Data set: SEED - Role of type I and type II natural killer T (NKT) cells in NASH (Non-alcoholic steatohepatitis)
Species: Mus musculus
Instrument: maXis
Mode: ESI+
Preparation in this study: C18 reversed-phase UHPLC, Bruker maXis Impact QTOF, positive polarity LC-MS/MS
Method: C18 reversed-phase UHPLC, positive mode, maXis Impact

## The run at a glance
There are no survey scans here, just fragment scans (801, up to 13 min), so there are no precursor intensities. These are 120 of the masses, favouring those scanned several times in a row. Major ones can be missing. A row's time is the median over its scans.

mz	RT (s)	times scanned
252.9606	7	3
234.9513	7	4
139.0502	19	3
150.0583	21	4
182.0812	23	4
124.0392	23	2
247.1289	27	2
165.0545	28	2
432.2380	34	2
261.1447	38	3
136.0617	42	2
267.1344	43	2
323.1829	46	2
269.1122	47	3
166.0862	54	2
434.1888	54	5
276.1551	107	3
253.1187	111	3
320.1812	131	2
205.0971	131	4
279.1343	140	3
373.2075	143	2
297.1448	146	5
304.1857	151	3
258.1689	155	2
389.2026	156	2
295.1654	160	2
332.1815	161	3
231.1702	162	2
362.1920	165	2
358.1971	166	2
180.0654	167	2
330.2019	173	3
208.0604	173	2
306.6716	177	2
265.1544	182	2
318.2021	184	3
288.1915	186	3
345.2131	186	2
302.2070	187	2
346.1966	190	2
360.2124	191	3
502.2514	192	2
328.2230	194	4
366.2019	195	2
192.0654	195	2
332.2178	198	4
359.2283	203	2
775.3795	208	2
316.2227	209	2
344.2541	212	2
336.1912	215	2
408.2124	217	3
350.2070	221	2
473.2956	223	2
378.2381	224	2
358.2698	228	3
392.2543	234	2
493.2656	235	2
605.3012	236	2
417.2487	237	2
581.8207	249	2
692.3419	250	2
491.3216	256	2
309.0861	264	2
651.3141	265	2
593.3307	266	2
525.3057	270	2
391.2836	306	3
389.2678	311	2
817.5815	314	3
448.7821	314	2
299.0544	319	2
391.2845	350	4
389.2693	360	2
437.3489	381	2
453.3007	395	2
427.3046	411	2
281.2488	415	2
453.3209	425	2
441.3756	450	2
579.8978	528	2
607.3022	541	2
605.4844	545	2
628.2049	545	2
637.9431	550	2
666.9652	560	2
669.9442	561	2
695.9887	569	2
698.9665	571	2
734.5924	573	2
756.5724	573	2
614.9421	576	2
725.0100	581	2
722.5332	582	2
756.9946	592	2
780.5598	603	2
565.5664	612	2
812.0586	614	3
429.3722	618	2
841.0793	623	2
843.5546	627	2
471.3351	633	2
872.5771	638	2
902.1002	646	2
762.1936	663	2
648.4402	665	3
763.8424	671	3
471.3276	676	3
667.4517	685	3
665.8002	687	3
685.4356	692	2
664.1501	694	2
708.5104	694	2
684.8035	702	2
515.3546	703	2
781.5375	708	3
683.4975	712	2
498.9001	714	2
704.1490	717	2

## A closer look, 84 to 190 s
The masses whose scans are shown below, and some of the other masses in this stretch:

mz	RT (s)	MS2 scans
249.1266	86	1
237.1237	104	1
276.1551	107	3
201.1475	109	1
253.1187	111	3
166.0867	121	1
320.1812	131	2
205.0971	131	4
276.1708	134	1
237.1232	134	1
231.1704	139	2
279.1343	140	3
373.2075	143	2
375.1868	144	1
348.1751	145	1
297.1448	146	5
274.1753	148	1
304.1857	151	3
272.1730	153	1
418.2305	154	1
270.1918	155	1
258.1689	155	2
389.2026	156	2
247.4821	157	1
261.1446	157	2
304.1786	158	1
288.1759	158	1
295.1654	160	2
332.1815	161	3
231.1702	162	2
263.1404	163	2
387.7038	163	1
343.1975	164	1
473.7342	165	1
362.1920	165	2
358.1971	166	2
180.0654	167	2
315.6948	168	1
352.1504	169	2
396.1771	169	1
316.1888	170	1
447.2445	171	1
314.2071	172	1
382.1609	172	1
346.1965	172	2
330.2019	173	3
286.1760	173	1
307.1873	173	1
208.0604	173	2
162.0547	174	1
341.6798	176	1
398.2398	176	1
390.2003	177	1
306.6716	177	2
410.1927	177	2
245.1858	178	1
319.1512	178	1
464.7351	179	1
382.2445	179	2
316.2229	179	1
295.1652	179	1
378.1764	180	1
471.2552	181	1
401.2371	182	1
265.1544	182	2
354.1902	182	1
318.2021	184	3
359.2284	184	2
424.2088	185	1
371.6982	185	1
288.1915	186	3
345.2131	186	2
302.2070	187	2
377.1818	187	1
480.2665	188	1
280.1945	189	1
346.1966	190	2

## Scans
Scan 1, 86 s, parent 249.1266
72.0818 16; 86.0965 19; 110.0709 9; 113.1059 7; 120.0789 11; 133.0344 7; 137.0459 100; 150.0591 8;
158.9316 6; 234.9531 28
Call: By mass alone: 86.0965 C5H12N+, 72.0818 C4H10N+. No confident formula. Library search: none.

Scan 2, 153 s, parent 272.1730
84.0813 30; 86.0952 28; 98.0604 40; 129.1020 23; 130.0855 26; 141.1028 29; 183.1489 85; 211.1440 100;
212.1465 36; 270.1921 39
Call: By mass alone: 141.1028 C7H13N2O+, 98.0604 C5H8NO+, 86.0952 C5H12N+, 84.0813 C5H10N+. No confident formula. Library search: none.

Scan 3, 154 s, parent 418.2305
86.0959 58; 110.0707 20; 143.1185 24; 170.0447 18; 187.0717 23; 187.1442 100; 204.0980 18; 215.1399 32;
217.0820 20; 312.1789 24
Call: Ion C17H32N5O7+, likely [M+H]+ of C17H31N5O7; structure open. Likely class: Polypeptides. This scan alone may not settle the call.
Peaks:
86.0959 C5H12N+
110.0707 C5H8N3+
143.1185 C7H15N2O+
187.0717 C7H11N2O4+
187.1442 C9H19N2O2+
204.0980 C7H14N3O4+
215.1399 C10H19N2O3+
217.0820 C8H13N2O5+

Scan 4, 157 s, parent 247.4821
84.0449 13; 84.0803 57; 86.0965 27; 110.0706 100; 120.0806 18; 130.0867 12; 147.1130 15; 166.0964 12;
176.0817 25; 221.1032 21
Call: No confident formula. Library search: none.

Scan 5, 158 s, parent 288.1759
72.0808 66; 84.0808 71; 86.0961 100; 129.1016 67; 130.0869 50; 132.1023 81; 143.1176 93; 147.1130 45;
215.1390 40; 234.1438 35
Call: Mass differences fit 3 H2O to 234.1438. By mass alone: 132.1023 C6H14NO2+, 130.0869 C6H12NO2+, 86.0961 C5H12N+, 84.0808 C5H10N+, 72.0808 C4H10N+. No confident formula. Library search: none.

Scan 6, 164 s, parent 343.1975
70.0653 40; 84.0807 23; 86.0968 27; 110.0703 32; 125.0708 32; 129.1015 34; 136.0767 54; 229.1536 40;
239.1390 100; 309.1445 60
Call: Ion C15H27N4O5+, likely [M+H]+ of C15H26N4O5; structure open.
Peaks:
70.0653 C4H8N+
84.0807 C5H10N+
86.0968 C5H12N+
110.0703 C5H8N3+
125.0708 C6H9N2O+
129.1015 C6H13N2O+
229.1536 C11H21N2O3+
239.1390 C12H19N2O3+

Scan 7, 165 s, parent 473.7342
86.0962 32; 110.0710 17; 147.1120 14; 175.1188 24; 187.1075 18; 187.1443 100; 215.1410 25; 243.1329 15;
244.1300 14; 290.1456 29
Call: By mass alone: 147.1120 C6H15N2O2+, 86.0962 C5H12N+. No confident formula. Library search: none.

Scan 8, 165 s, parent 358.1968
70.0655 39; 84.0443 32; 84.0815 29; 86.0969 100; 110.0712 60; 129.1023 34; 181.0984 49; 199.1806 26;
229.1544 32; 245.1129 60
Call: Ion C16H28N3O6+, likely [M+H]+ of C16H27N3O6; structure open.
Peaks:
70.0655 C4H8N+
84.0443 C4H6NO+
84.0815 C5H10N+
86.0969 C5H12N+
110.0712 C5H8N3+
129.1023 C6H13N2O+
199.1806 C11H23N2O+
229.1544 C11H21N2O3+
245.1129 C10H17N2O5+

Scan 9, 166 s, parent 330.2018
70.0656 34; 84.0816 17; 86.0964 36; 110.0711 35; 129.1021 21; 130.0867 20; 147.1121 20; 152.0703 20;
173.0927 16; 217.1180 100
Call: Ion C15H28N3O5+, likely [M+H]+ of C15H27N3O5; structure open.
Peaks:
70.0656 C4H8N+
84.0816 C5H10N+
86.0964 C5H12N+
110.0711 C5H8N3+
129.1021 C6H13N2O+
130.0867 C6H12NO2+
147.1121 C6H15N2O2+
152.0703 C8H10NO2+
173.0927 C7H13N2O3+
217.1180 C9H17N2O4+
Structure candidates for C15H27N3O5 [M+H]+, most likely first:
Ile-Pro-Thr, CCC(C)C(N)C(=O)N1CCCC1C(=O)NC(C(=O)O)C(C)O: 0.05
Ile-Thr-Pro, CCC(C)C(N)C(=O)NC(C(=O)N1CCCC1C(=O)O)C(C)O: 0.04
Leu-Pro-Thr, CC(C)CC(N)C(=O)N1CCCC1C(=O)NC(C(=O)O)C(C)O: 0.04
other: 0.87

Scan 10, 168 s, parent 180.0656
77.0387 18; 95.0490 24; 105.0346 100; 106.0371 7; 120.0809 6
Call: Ion formula C9H10NO3+; adduct and structure open. This scan alone may not settle the call.

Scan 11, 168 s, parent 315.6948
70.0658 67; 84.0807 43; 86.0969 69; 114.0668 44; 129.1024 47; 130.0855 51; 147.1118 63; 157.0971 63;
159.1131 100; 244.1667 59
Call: By mass alone: 86.0969 C5H12N+, 84.0807 C5H10N+, 70.0658 C4H8N+. No confident formula. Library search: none.

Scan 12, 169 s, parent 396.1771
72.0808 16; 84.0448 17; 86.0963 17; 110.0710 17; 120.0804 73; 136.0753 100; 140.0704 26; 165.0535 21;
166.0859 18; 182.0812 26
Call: [M+H]+ of C18H25N3O7; a weak lead is Phe-Glu-Thr, CC(O)C(NC(=O)C(CCC(=O)O)NC(=O)C(N)Cc1ccccc1)C(=O)O or something close to it. This scan alone may not settle the call.
Peaks:
72.0808 C4H10N+
84.0448 C4H6NO+
86.0963 C5H12N+
110.0710 C5H8N3+
136.0753 C8H10NO+
140.0704 C7H10NO2+
165.0535 C9H9O3+
166.0859 C9H12NO2+
182.0812 C9H12NO3+
Structure candidates for C18H25N3O7 [M+H]+, most likely first:
Phe-Glu-Thr, CC(O)C(NC(=O)C(CCC(=O)O)NC(=O)C(N)Cc1ccccc1)C(=O)O: 0.33
Glu-Phe-Thr, CC(O)C(NC(=O)C(Cc1ccccc1)NC(=O)C(N)CCC(=O)O)C(=O)O: 0.16
other: 0.51

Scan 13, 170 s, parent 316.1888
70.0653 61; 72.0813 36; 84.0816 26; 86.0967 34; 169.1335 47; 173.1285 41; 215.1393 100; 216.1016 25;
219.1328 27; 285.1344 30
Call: Best ion formula, uncertain: C14H26N3O5+. This scan alone may not settle the call.
Peaks:
70.0653 C4H8N+
72.0813 C4H10N+
84.0816 C5H10N+
86.0967 C5H12N+
169.1335 C9H17N2O+
173.1285 C8H17N2O2+
215.1393 C10H19N2O3+
216.1016 C13H14NO2+
219.1328 C9H19N2O4+ (loss of C5H7NO)

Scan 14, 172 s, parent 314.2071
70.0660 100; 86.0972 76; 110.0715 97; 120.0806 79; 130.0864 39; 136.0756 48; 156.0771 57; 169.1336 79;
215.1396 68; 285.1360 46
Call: Best ion formula, uncertain: C15H28N3O4+. This ion alone may not settle the call.
Peaks:
70.0660 C4H8N+
86.0972 C5H12N+
110.0715 C5H8N3+
130.0864 C6H12NO2+
136.0756 C8H10NO+
156.0771 C6H10N3O2+
169.1336 C9H17N2O+
215.1396 C10H19N2O3+ (loss of C5H9NO)

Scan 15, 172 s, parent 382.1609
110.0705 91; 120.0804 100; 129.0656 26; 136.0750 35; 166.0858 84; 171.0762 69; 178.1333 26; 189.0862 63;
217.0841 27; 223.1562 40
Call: [M+H]+ of C17H23N3O7; a weak lead is Thr-Asp-Phe, CC(O)C(N)C(=O)NC(CC(=O)O)C(=O)NC(Cc1ccccc1)C(=O)O or something close to it.
Peaks:
110.0705 C5H8N3+
129.0656 C5H9N2O2+
136.0750 C8H10NO+
166.0858 C9H12NO2+
171.0762 C7H11N2O3+
178.1333 C10H16N3+
189.0862 C7H13N2O4+
223.1562 C13H21NO2+•

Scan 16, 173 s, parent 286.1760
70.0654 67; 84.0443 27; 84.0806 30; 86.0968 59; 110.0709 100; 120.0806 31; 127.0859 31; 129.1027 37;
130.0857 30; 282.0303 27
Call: Best ion formula, uncertain: C13H24N3O4+. The call may need more than this one scan.
Peaks:
70.0654 C4H8N+
84.0443 C4H6NO+
84.0806 C5H10N+
86.0968 C5H12N+
110.0709 C5H8N3+
127.0859 C6H11N2O+
129.1027 C6H13N2O+
130.0857 C6H12NO2+

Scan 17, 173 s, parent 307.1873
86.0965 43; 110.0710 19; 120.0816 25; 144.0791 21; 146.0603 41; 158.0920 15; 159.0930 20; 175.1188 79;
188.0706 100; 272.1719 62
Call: By mass alone: 86.0965 C5H12N+. No confident formula. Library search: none.

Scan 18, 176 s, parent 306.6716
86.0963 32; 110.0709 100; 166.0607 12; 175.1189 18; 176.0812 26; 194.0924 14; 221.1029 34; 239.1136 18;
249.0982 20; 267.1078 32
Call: By mass alone: 86.0963 C5H12N+. No confident formula. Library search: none.

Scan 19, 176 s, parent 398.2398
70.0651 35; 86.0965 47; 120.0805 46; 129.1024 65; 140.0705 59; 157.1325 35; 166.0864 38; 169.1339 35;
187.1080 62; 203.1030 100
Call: Best ion formula, uncertain: C18H32N5O5+. The call may need more than this one scan.
Peaks:
70.0651 C4H8N+
86.0965 C5H12N+
129.1024 C6H13N2O+
140.0705 C7H10NO2+
157.1325 C8H17N2O+
166.0864 C9H12NO2+
169.1339 C9H17N2O+
187.1080 C8H15N2O3+
203.1030 C8H15N2O4+

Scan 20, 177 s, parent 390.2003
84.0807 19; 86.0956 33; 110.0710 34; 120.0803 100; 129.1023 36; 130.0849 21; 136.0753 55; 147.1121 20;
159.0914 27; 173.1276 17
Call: By mass alone: 159.0914 C10H11N2+, 147.1121 C6H15N2O2+, 86.0956 C5H12N+, 84.0807 C5H10N+. No confident formula. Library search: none.

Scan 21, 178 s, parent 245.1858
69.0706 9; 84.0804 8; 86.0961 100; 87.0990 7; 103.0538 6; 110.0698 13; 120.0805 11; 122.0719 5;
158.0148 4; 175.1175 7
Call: [M+H]+ of C12H24N2O3; probably H-Ile-Leu-OH, CCC(C)C(N)C(=O)NC(CC(C)C)C(=O)O or a near isomer. Likely class: Carboxylic acids and derivatives.
Peaks:
69.0706 C5H9+
84.0804 C5H10N+
86.0961 C5H12N+
103.0538 C8H7+

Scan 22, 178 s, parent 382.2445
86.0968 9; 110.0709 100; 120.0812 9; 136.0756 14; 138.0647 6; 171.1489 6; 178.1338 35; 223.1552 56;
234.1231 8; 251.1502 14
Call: Ion C18H32N5O4+, likely [M+H]+ of C18H31N5O4; structure open. Likely class: Polypeptides.
Peaks:
86.0968 C5H12N+
110.0709 C5H8N3+
136.0756 C8H10NO+
171.1489 C9H19N2O+
178.1338 C10H16N3+
223.1552 C11H19N4O+
234.1231 C12H16N3O2+
251.1502 C12H19N4O2+
Structure candidates for C18H31N5O4 [M+H]+, most likely first:
CC(C)CC(NC(=O)C(CC(C)C)NC(=O)C(N)Cc1cnc[nH]1)C(=O)O: 0.16
CCC(C)C(NC(=O)C(CC(C)C)NC(=O)C(N)Cc1cnc[nH]1)C(=O)O: 0.08
CCC(C)C(NC(=O)C(NC(=O)C(N)Cc1cnc[nH]1)C(C)CC)C(=O)O: 0.08
CCC(C)C(NC(=O)C(N)Cc1cnc[nH]1)C(=O)NC(CC(C)C)C(=O)O: 0.06
other: 0.62

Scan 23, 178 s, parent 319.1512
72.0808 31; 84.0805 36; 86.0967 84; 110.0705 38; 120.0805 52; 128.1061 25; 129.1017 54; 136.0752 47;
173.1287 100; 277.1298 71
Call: Best ion formula, uncertain: C14H19N6O3+. This scan alone may not settle the call.
Peaks:
72.0808 C4H10N+
84.0805 C5H10N+
86.0967 C5H12N+
110.0705 C5H8N3+
128.1061 C7H14NO+
129.1017 C6H13N2O+
136.0752 C8H10NO+
277.1298 C13H17N4O3+ (loss of CH2N2)

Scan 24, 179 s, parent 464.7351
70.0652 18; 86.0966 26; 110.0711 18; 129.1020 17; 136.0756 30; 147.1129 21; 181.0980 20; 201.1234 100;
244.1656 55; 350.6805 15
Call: By mass alone: 86.0966 C5H12N+, 70.0652 C4H8N+. No confident formula. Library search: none.

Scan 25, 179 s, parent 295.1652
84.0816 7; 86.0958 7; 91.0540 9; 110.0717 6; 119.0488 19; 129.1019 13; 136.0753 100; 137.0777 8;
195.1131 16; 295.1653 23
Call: Ion C15H23N2O4+, likely [M+H]+ of C15H22N2O4; structure open. Likely class: Carboxylic acids and derivatives.
Peaks:
84.0816 C5H10N+
86.0958 C5H12N+
91.0540 C7H7+
119.0488 C8H7O+
129.1019 C6H13N2O+
136.0753 C8H10NO+
195.1131 C10H15N2O2+
295.1653 C15H23N2O4+ (precursor)
Structure candidates for C15H22N2O4 [M+H]+, most likely first:
H-Tyr-Ile-OH, CCC(C)C(NC(=O)C(N)Cc1ccc(O)cc1)C(=O)O: 0.15
H-Tyr-Leu-OH, CC(C)CC(NC(=O)C(N)Cc1ccc(O)cc1)C(=O)O: 0.09
other: 0.76

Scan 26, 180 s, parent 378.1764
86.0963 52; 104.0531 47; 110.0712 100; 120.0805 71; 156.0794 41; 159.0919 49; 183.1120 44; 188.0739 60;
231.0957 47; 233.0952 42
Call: By mass alone: 86.0963 C5H12N+. No confident formula. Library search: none.

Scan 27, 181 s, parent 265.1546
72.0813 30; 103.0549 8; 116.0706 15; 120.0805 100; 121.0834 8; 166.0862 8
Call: Ion C14H21N2O3+, likely [M+H]+ of C14H20N2O3; structure open. Likely class: Carboxylic acids and derivatives.
Peaks:
72.0813 C4H10N+
103.0549 C8H7+
116.0706 C5H10NO2+
166.0862 C9H12NO2+ (loss of C5H9NO)
Structure candidates for C14H20N2O3 [M+H]+, most likely first:
Valylphenylalanine, CC(C)C(N)C(=O)NC(Cc1ccccc1)C(=O)O: 0.10
other: 0.90

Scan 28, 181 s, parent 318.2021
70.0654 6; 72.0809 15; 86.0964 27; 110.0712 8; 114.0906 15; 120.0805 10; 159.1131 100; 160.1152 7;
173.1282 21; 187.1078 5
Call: Ion C14H28N3O5+, likely [M+H]+ of C14H27N3O5; structure open. Likely class: Carboxylic acids and derivatives.
Peaks:
70.0654 C4H8N+
72.0809 C4H10N+
86.0964 C5H12N+
110.0712 C5H8N3+
114.0906 C6H12NO+
159.1131 C7H15N2O2+
173.1282 C8H17N2O2+
187.1078 C8H15N2O3+
Structure candidates for C14H27N3O5 [M+H]+, most likely first:
Ser-Val-Ile, CCC(C)C(NC(=O)C(NC(=O)C(N)CO)C(C)C)C(=O)O: 0.20
Ser-Val-Leu, CC(C)CC(NC(=O)C(NC(=O)C(N)CO)C(C)C)C(=O)O: 0.15
Ser-Leu-Val, CC(C)CC(NC(=O)C(N)CO)C(=O)NC(C(=O)O)C(C)C: 0.07
other: 0.58

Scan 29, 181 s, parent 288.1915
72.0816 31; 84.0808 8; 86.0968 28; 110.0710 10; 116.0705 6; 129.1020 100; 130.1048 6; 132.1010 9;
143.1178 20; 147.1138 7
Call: Ion C13H26N3O4+, likely [M+H]+ of C13H25N3O4; structure open.
Peaks:
72.0816 C4H10N+
84.0808 C5H10N+
86.0968 C5H12N+
110.0710 C5H8N3+
116.0705 C5H10NO2+
129.1020 C6H13N2O+
132.1010 C6H14NO2+
143.1178 C7H15N2O+
Structure candidates for C13H25N3O4 [M+H]+, most likely first:
Gly-Ile-Val, CCC(C)C(NC(=O)CN)C(=O)NC(C(=O)O)C(C)C: 0.07
Gly-Val-Ile, CCC(C)C(NC(=O)C(NC(=O)CN)C(C)C)C(=O)O: 0.06
other: 0.87

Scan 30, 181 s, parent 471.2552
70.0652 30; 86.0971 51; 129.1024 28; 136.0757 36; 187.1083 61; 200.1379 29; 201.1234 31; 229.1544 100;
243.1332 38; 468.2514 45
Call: Ion C20H35N6O7+, likely [M+H]+ of C20H34N6O7; structure open. This scan alone may not settle the call.
Peaks:
70.0652 C4H8N+
86.0971 C5H12N+
129.1024 C6H13N2O+
136.0757 C8H10NO+
187.1083 C8H15N2O3+
201.1234 C9H17N2O3+
229.1544 C11H21N2O3+
Structure candidates for C20H34N6O7 [M+H]+, most likely first:
CC(C)CC(NC(=O)C(CCC(N)=O)NC(=O)C1CCCN1C(=O)C(N)CC(N)=O)C(=O)O (in silico): 0.09
CCC(C)C(NC(=O)C(CCC(N)=O)NC(=O)C1CCCN1C(=O)C(N)CC(N)=O)C(=O)O (in silico): 0.05
other: 0.86

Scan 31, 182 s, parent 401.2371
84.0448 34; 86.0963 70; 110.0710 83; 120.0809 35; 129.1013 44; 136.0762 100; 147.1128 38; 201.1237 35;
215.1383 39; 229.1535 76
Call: By mass alone: 136.0762 C8H10NO+, 86.0963 C5H12N+, 84.0448 C4H6NO+. No confident formula. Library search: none.

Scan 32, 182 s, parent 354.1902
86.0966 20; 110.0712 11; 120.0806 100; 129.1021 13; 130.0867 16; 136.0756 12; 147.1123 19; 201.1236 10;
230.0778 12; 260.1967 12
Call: By mass alone: 147.1123 C6H15N2O2+, 130.0867 C6H12NO2+, 86.0966 C5H12N+. No confident formula. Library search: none.

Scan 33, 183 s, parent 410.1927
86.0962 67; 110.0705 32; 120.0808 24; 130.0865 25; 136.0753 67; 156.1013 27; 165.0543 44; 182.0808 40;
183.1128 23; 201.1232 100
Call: [M+H]+ of C19H27N3O7; a weak lead is Asp-Ile-Tyr, CCC(C)C(NC(=O)C(N)CC(=O)O)C(=O)NC(Cc1ccc(O)cc1)C(=O)O or something close to it. Likely class: Polypeptides.
Peaks:
86.0962 C5H12N+
110.0705 C5H8N3+
130.0865 C6H12NO2+
136.0753 C8H10NO+
156.1013 C8H14NO2+
165.0543 C9H9O3+
182.0808 C9H12NO3+
183.1128 C9H15N2O2+
201.1232 C9H17N2O3+
Structure candidates for C19H27N3O7 [M+H]+, most likely first:
Asp-Ile-Tyr, CCC(C)C(NC(=O)C(N)CC(=O)O)C(=O)NC(Cc1ccc(O)cc1)C(=O)O: 0.32
Asp-Leu-Tyr, CC(C)CC(NC(=O)C(N)CC(=O)O)C(=O)NC(Cc1ccc(O)cc1)C(=O)O: 0.08
other: 0.60

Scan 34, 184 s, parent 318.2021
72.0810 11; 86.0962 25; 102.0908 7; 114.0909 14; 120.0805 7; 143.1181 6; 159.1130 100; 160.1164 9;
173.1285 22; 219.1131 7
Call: Ion C14H28N3O5+, likely [M+H]+ of C14H27N3O5; structure open. Likely class: Carboxylic acids and derivatives.
Peaks:
72.0810 C4H10N+
86.0962 C5H12N+
102.0908 C5H12NO+
114.0909 C6H12NO+
143.1181 C7H15N2O+
159.1130 C7H15N2O2+
173.1285 C8H17N2O2+
219.1131 C12H15N2O2+
Structure candidates for C14H27N3O5 [M+H]+, most likely first:
Ser-Val-Leu, CC(C)CC(NC(=O)C(NC(=O)C(N)CO)C(C)C)C(=O)O: 0.14
Ser-Val-Ile, CCC(C)C(NC(=O)C(NC(=O)C(N)CO)C(C)C)C(=O)O: 0.07
other: 0.79

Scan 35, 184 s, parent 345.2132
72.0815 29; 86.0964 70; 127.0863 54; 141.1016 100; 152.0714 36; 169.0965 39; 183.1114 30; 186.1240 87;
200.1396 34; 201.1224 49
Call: Ion C15H29N4O5+, likely [M+H]+ of C15H28N4O5; structure open.
Peaks:
72.0815 C4H10N+
86.0964 C5H12N+
127.0863 C6H11N2O+
141.1016 C7H13N2O+
152.0714 C8H10NO2+
169.0965 C8H13N2O2+
183.1114 C9H15N2O2+
186.1240 C8H16N3O2+
200.1396 C9H18N3O2+
201.1224 C9H17N2O3+
Structure candidates for C15H28N4O5 [M+H]+, most likely first:
Asn-Val-Leu, CC(C)CC(NC(=O)C(NC(=O)C(N)CC(N)=O)C(C)C)C(=O)O: 0.19
Asn-Val-Ile, CCC(C)C(NC(=O)C(NC(=O)C(N)CC(N)=O)C(C)C)C(=O)O: 0.05
other: 0.76

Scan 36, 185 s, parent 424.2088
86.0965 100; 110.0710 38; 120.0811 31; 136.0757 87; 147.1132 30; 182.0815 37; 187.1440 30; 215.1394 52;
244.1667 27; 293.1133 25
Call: Ion C20H30N3O7+, likely [M+H]+ of C20H29N3O7; structure open.
Peaks:
86.0965 C5H12N+
110.0710 C5H8N3+
136.0757 C8H10NO+
147.1132 C6H15N2O2+
182.0815 C9H12NO3+
187.1440 C9H19N2O2+
215.1394 C10H19N2O3+
293.1133 C14H17N2O5+
Structure candidates for C20H29N3O7 [M+H]+, most likely first:
Leu-Glu-Tyr, CC(C)CC(N)C(=O)NC(CCC(=O)O)C(=O)NC(Cc1ccc(O)cc1)C(=O)O: 0.25
Ile-Glu-Tyr, CCC(C)C(N)C(=O)NC(CCC(=O)O)C(=O)NC(Cc1ccc(O)cc1)C(=O)O: 0.07
Glu-Leu-Tyr, CC(C)CC(NC(=O)C(N)CCC(=O)O)C(=O)NC(Cc1ccc(O)cc1)C(=O)O: 0.03
other: 0.65

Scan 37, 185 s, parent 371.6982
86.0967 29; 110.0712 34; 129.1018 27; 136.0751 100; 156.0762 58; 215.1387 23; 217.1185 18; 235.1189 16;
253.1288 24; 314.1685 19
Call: By mass alone: 86.0967 C5H12N+. No confident formula. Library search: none.

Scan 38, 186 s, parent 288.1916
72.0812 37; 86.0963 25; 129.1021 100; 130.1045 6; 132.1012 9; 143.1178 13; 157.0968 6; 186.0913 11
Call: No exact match. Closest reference: ValylIsoleucine, CCC(C)C(NC(=O)C(N)C(C)C)C(=O)O ([M+H]+ 231.1703), shifted by +57.0215 (+C2H3NO). Formula C13H25N3O4, [M+H]+. The scaffold is a hypothesis.
Peaks:
72.0812 C4H10N+
86.0963 C5H12N+
129.1021 C6H13N2O+
132.1012 C6H14NO2+
143.1178 C7H15N2O+

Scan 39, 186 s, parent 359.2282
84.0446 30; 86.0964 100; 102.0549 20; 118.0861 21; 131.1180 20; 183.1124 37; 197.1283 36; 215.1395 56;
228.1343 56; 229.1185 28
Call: Ion C16H31N4O5+, likely [M+H]+ of C16H30N4O5; structure open. Likely class: Carboxylic acids and derivatives.
Peaks:
84.0446 C4H6NO+
86.0964 C5H12N+
102.0549 C4H8NO2+
118.0861 C5H12NO2+
131.1180 C6H15N2O+
183.1124 C9H15N2O2+
197.1283 C10H17N2O2+
215.1395 C10H19N2O3+
228.1343 C10H18N3O3+
229.1185 C10H17N2O4+
Structure candidates for C16H30N4O5 [M+H]+, most likely first:
Ile-Gln-Val, CCC(C)C(N)C(=O)NC(CCC(N)=O)C(=O)NC(C(=O)O)C(C)C: 0.19
Leu-Gln-Val, CC(C)CC(N)C(=O)NC(CCC(N)=O)C(=O)NC(C(=O)O)C(C)C: 0.09
other: 0.72

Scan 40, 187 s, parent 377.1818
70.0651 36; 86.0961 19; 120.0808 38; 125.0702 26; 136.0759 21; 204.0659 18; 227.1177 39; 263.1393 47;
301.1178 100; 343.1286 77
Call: [M+H]+ of C18H24N4O5; a weak lead is Asn-Pro-Phe, NC(=O)CC(N)C(=O)N1CCCC1C(=O)NC(Cc1ccccc1)C(=O)O or something close to it.
Peaks:
70.0651 C4H8N+
86.0961 C5H12N+
125.0702 C6H9N2O+
136.0759 C8H10NO+
204.0659 C11H10NO3+
227.1177 C14H15N2O+
263.1393 C14H19N2O3+
301.1178 C16H17N2O4+ (loss of C2H8N2O)

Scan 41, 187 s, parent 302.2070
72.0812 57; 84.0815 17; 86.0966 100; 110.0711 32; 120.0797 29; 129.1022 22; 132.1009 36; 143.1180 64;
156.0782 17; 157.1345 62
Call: Ion C14H28N3O4+, likely [M+H]+ of C14H27N3O4; structure open.
Peaks:
72.0812 C4H10N+
84.0815 C5H10N+
86.0966 C5H12N+
110.0711 C5H8N3+
129.1022 C6H13N2O+
132.1009 C6H14NO2+
143.1180 C7H15N2O+
Structure candidates for C14H27N3O4 [M+H]+, most likely first:
Ala-Ile-Val, CCC(C)C(NC(=O)C(C)N)C(=O)NC(C(=O)O)C(C)C: 0.08
Ala-Val-Ile, CCC(C)C(NC(=O)C(NC(=O)C(C)N)C(C)C)C(=O)O: 0.07
other: 0.85

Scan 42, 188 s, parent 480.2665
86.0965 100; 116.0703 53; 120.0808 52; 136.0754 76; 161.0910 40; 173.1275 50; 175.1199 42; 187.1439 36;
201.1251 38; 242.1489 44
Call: By mass alone: 161.0910 C6H13N2O3+, 116.0703 C5H10NO2+, 86.0965 C5H12N+. No confident formula. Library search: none.

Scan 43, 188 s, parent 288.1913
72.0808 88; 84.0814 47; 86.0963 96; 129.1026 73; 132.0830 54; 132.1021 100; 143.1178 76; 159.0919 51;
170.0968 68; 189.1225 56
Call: Best ion formula, uncertain: C13H26N3O4+. This scan alone may not settle the call.
Peaks:
72.0808 C4H10N+
84.0814 C5H10N+
86.0963 C5H12N+
129.1026 C6H13N2O+
132.1021 C6H14NO2+
143.1178 C7H15N2O+
159.0919 C10H11N2+
170.0968 C12H12N+
189.1225 C8H17N2O3+ (loss of C5H9NO)
Structure candidates for C13H25N3O4 [M+H]+, most likely first:
Gly-Ile-Val, CCC(C)C(NC(=O)CN)C(=O)NC(C(=O)O)C(C)C: 0.08
Gly-Val-Ile, CCC(C)C(NC(=O)C(NC(=O)CN)C(C)C)C(=O)O: 0.06
Val-Gly-Ile, CCC(C)C(NC(=O)CNC(=O)C(N)C(C)C)C(=O)O: 0.05
other: 0.81

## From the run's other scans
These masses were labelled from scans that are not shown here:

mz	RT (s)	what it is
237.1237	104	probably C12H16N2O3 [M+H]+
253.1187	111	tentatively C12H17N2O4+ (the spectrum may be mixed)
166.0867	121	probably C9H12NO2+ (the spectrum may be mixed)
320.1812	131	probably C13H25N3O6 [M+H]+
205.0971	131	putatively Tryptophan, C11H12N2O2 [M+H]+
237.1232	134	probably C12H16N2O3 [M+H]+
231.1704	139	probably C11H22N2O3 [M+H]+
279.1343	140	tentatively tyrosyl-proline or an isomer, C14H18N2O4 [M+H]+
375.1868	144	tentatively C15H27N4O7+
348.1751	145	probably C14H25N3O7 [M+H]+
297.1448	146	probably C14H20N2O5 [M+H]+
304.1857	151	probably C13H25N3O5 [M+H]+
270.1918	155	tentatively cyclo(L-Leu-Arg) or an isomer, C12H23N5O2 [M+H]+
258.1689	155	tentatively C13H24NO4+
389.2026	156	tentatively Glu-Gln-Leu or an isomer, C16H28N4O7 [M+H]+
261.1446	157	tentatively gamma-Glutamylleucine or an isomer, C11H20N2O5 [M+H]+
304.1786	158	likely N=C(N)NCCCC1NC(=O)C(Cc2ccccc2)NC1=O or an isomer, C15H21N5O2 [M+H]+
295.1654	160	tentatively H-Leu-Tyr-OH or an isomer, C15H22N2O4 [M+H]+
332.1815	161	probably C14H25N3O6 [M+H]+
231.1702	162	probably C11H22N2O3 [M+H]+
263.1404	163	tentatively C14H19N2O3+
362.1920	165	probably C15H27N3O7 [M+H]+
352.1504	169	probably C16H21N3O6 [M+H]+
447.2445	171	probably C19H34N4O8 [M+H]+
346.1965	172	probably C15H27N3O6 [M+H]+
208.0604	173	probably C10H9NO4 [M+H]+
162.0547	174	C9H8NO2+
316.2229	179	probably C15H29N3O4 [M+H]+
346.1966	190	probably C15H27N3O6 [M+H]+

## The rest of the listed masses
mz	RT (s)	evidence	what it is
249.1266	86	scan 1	unlabelled
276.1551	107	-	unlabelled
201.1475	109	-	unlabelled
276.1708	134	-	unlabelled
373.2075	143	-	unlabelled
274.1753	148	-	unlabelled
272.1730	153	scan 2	unlabelled
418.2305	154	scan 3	probably C17H31N5O7 [M+H]+
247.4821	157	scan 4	unlabelled
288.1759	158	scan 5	unlabelled
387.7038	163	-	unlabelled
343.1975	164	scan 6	probably C15H26N4O5 [M+H]+
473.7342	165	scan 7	unlabelled
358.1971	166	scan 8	probably C16H27N3O6 [M+H]+
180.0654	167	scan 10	probably C9H10NO3+
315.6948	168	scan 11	unlabelled
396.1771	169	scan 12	tentatively Phe-Glu-Thr or an isomer, C18H25N3O7 [M+H]+
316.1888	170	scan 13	tentatively C14H26N3O5+
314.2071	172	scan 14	tentatively C15H28N3O4+
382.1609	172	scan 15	tentatively Thr-Asp-Phe or an isomer, C17H23N3O7 [M+H]+
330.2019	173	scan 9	probably C15H27N3O5 [M+H]+
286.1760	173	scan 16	tentatively C13H24N3O4+
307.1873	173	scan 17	unlabelled
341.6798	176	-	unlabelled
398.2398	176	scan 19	tentatively C18H32N5O5+
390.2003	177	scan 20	unlabelled
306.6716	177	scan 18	unlabelled
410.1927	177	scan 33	tentatively Asp-Ile-Tyr or an isomer, C19H27N3O7 [M+H]+
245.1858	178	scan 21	likely H-Ile-Leu-OH or an isomer, C12H24N2O3 [M+H]+
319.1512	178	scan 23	tentatively C14H19N6O3+
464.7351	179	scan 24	unlabelled
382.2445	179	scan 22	probably C18H31N5O4 [M+H]+
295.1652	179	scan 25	probably C15H22N2O4 [M+H]+
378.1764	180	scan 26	unlabelled
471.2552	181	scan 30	probably C20H34N6O7 [M+H]+
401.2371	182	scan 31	unlabelled
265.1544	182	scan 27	probably C14H20N2O3 [M+H]+
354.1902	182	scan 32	unlabelled
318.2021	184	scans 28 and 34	probably C14H27N3O5 [M+H]+
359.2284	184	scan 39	probably C16H30N4O5 [M+H]+
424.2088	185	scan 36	probably C20H29N3O7 [M+H]+
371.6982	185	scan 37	unlabelled
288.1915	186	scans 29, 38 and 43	probably C13H25N3O4 [M+H]+
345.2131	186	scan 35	probably C15H28N4O5 [M+H]+
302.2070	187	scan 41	probably C14H27N3O4 [M+H]+
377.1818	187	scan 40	tentatively Asn-Pro-Phe or an isomer, C18H24N4O5 [M+H]+
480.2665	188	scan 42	unlabelled
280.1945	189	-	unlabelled